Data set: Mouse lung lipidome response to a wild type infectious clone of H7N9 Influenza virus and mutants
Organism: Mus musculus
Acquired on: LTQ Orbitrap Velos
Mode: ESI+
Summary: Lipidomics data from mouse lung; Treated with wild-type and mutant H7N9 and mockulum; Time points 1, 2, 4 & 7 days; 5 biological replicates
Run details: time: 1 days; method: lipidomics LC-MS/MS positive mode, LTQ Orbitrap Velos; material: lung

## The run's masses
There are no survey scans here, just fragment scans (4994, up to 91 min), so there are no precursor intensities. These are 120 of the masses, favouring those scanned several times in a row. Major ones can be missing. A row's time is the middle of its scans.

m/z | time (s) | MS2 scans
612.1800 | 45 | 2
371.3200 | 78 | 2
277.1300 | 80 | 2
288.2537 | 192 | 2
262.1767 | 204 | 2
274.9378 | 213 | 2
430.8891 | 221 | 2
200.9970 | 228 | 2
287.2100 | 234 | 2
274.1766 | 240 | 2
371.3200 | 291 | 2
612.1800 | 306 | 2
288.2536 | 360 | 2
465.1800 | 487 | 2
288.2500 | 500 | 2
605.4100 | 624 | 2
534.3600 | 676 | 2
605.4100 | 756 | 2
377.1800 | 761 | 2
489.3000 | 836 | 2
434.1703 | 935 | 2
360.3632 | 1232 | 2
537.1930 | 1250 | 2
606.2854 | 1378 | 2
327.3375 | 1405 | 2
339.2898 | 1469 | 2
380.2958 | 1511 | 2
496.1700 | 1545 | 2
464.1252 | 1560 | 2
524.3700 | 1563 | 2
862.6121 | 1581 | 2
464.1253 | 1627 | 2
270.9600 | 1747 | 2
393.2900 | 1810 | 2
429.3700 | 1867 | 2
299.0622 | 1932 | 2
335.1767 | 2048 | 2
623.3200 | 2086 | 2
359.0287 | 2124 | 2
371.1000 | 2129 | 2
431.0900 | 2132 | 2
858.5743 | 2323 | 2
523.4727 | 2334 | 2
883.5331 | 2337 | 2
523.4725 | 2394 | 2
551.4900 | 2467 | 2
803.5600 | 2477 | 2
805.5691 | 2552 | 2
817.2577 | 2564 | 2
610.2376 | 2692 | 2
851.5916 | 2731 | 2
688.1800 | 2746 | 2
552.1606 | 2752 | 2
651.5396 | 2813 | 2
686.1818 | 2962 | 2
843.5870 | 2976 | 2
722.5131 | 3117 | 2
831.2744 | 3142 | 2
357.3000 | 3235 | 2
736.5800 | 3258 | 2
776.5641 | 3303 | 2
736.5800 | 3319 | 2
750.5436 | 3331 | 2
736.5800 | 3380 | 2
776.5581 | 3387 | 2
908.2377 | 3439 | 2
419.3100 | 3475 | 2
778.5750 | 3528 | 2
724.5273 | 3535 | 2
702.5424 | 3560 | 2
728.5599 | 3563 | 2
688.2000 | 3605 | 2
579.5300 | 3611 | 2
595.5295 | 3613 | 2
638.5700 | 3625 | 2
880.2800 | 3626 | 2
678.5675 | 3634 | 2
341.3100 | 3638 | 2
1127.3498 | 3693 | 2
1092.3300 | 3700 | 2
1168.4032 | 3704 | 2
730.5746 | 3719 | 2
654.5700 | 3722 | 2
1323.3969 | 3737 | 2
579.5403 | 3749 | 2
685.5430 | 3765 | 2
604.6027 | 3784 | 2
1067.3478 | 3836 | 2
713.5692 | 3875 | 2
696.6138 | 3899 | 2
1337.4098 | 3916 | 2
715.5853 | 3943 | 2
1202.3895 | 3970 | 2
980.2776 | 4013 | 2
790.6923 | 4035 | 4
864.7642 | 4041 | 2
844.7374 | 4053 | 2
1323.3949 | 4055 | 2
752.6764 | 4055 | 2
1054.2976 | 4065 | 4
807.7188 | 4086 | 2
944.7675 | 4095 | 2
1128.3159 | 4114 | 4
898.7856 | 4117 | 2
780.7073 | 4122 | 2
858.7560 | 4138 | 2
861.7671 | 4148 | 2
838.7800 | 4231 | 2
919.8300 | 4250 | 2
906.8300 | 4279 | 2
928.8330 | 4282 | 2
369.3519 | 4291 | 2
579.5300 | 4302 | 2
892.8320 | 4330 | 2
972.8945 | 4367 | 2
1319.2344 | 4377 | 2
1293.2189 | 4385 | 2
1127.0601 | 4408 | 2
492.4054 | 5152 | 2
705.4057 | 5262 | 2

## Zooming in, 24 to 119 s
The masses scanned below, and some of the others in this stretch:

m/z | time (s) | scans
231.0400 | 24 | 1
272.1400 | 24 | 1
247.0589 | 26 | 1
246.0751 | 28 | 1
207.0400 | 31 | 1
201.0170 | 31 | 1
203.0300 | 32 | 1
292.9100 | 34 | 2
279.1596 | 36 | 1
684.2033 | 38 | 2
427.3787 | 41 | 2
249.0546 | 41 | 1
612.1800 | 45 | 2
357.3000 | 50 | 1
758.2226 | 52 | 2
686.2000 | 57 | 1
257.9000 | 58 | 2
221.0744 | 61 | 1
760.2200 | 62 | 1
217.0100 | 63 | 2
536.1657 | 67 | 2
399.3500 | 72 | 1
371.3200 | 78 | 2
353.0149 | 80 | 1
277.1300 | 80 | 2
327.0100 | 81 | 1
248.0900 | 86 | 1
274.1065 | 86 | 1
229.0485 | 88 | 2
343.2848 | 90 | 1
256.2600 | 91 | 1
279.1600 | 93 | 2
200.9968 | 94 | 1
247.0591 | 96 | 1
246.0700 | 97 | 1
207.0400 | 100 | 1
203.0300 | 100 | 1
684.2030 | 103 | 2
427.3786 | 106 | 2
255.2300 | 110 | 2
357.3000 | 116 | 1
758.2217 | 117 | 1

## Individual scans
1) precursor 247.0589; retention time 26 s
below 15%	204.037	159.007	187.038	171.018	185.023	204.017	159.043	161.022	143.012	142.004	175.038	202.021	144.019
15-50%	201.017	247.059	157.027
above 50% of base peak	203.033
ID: Mass differences fit C2H6O to 201.017. Tentative formulas, best first: C7H12N4O4P+ 0.55. If right, neutral C7H11N4O4P, [M+H]+. If C7H12N4O4P+: assigned product ions: 204.017 C5H7N3O4P+, 203.033 C5H8N4O3P+, 201.017 C5H6N4O3P+. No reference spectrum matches.

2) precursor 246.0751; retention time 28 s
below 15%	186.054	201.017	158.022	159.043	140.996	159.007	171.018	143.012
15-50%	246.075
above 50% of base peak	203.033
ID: Mass differences fit C2H7N to 201.017, C2H4O2 to 186.054. No formula scored well. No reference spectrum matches.

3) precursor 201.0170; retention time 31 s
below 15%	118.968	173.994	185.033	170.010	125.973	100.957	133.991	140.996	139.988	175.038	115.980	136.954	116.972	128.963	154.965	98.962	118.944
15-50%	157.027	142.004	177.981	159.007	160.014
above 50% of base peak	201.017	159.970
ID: Mass differences fit C2H2O to 159.007, CO2 to 157.027. No formula scored well. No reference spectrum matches.

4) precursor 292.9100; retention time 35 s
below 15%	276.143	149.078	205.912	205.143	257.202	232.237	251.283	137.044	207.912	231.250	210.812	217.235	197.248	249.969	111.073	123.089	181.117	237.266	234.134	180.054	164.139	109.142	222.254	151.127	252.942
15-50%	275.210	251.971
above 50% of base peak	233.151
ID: Likely inorganic or metal-containing ion. A better scan would help confirm this.

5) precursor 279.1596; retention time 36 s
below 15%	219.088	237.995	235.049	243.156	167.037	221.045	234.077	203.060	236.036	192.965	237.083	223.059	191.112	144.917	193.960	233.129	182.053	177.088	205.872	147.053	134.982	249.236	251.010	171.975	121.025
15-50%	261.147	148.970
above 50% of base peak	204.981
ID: The ion is C16H23O4+. A better scan would help confirm this. Some main peaks are unassigned, so the spectrum may be mixed.

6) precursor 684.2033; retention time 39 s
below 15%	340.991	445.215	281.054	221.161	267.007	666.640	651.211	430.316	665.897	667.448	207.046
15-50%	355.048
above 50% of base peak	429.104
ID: Likely siloxane background ion. A better scan would help confirm this.

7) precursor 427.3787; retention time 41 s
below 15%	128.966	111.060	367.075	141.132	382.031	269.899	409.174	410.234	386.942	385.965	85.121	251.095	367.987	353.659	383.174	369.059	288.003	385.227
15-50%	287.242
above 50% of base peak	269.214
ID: The ion is C26H51O4+. A better scan would help confirm this. Some main peaks are unassigned, so the spectrum may be mixed.

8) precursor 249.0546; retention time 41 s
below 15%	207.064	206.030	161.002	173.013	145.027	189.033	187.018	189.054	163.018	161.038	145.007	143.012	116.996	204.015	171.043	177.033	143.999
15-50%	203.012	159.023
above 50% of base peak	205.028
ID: Mass differences fit C2H6O to 203.012. Tentative formulas, best first: C16H9O3+ 0.75. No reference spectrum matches.

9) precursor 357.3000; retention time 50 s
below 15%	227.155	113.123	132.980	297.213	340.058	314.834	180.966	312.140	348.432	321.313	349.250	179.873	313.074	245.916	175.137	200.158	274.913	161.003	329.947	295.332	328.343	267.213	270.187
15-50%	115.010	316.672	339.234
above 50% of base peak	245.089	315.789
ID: Ion formula probably C21H41O4+. A better scan would help confirm this. Some main peaks are unassigned, so the spectrum may be mixed.

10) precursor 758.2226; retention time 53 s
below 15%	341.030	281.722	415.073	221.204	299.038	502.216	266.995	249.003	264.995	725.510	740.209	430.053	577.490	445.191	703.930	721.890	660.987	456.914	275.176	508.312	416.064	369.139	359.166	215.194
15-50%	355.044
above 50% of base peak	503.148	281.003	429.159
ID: Likely siloxane background ion. A better scan would help confirm this.

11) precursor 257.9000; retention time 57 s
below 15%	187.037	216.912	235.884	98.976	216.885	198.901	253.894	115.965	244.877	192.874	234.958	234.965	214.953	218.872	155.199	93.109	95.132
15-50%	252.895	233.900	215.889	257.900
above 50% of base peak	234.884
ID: Likely inorganic or metal-containing ion.

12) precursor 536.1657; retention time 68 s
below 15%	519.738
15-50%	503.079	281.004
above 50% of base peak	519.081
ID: Likely siloxane background ion. A better scan would help confirm this.

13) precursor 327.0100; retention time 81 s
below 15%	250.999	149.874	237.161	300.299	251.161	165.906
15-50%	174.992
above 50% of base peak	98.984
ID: Ion formula probably C9H19Cl3O4P+.
Possible structures for C9H18Cl3O4P [M+H]+ (probability):
- 0.39 Tris(2-chloropropyl) phosphate, CC(Cl)COP(=O)(OCC(C)Cl)OCC(C)Cl
- 0.17 Tris(1-chloro-2-propyl)phosphate, CC(CCl)OP(=O)(OC(C)CCl)OC(C)CCl
- 0.06 bis(1-chloropropan-2-yl) 2-chloropropyl phosphate, CC(Cl)COP(=O)(OC(C)CCl)OC(C)CCl
- 0.04 1-chloropropan-2-yl bis(2-chloropropyl) phosphate, CC(Cl)COP(=O)(OCC(C)Cl)OC(C)CCl
- 0.04 Tris(3-chloropropyl) phosphate, O=P(OCCCCl)(OCCCCl)OCCCCl
- 0.30 not listed

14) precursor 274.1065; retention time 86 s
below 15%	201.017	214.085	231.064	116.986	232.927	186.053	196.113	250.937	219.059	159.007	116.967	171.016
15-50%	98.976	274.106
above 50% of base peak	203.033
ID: No formula scored well. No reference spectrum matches.

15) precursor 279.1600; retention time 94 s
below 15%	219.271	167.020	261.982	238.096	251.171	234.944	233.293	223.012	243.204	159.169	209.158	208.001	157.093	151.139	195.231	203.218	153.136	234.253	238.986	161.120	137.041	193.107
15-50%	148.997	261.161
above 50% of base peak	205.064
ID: Ion formula probably C16H23O4+. A better scan would help confirm this. Some main peaks are unassigned, so the spectrum may be mixed.

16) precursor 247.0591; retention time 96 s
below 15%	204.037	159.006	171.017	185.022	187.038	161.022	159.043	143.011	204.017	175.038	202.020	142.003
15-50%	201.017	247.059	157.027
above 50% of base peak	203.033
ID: Mass differences fit C2H6O to 201.017. Tentative formulas, best first: C7H12N4O4P+ 0.58. If right, neutral C7H11N4O4P, [M+H]+. If C7H12N4O4P+: assigned product ions: 203.033 C5H8N4O3P+, 201.017 C5H6N4O3P+. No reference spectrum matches.

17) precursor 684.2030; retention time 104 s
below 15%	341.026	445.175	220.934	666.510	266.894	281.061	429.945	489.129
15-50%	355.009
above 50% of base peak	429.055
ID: Likely siloxane background ion. A better scan would help confirm this.

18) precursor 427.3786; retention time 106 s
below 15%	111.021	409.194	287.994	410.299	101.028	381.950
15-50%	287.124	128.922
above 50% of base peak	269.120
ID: The ion is C26H51O4+. A better scan would help confirm this. Some main peaks are unassigned, so the spectrum may be mixed.

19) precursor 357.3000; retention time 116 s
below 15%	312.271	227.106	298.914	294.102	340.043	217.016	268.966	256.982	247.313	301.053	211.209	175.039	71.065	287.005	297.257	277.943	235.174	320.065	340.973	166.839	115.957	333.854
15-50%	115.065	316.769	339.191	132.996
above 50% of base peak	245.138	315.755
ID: Ion formula probably C21H41O4+. A better scan would help confirm this. Some main peaks are unassigned, so the spectrum may be mixed.

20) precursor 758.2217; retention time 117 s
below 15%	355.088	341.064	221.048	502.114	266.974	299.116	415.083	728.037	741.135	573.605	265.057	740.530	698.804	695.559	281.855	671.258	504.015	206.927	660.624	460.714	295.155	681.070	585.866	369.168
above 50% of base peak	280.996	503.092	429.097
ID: Likely siloxane background ion. A better scan would help confirm this.

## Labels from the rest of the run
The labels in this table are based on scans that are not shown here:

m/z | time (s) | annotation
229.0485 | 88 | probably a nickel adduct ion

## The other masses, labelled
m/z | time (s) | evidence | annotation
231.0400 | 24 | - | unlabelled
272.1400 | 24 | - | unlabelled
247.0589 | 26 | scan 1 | unlabelled
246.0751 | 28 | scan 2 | unlabelled
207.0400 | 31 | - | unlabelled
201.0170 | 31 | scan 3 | unlabelled
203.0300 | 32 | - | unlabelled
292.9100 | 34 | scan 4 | probably an inorganic or metal-containing ion
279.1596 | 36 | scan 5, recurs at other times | probably C16H23O4+ (the spectrum may be mixed) (perhaps background, or a peak's tail)
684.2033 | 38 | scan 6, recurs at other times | probably a siloxane background ion (perhaps background, or a peak's tail)
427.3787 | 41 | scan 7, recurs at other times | probably C26H51O4+ (the spectrum may be mixed) (perhaps background, or a peak's tail)
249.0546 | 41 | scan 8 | unlabelled
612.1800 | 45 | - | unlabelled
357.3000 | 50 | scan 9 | tentatively C21H41O4+ (the spectrum may be mixed)
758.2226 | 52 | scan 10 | probably a siloxane background ion
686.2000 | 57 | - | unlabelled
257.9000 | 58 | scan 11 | probably an inorganic or metal-containing ion
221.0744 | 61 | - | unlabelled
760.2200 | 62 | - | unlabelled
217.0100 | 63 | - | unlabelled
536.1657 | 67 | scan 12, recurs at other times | probably a siloxane background ion (perhaps background, or a peak's tail)
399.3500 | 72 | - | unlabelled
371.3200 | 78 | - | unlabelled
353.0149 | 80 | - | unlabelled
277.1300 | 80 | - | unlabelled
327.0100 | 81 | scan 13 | tentatively C9H19Cl3O4P+
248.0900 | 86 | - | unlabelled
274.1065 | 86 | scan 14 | unlabelled
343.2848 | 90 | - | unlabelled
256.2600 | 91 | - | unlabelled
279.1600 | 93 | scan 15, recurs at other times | tentatively C16H23O4+ (the spectrum may be mixed) (perhaps background, or a peak's tail)
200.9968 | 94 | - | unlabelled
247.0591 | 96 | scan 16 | unlabelled
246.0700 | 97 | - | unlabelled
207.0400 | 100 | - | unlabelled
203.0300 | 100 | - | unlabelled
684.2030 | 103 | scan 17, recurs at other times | probably a siloxane background ion (perhaps background, or a peak's tail)
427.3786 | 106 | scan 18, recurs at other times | probably C26H51O4+ (the spectrum may be mixed) (perhaps background, or a peak's tail)
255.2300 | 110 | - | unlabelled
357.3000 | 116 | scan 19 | tentatively C21H41O4+ (the spectrum may be mixed)
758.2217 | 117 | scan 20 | probably a siloxane background ion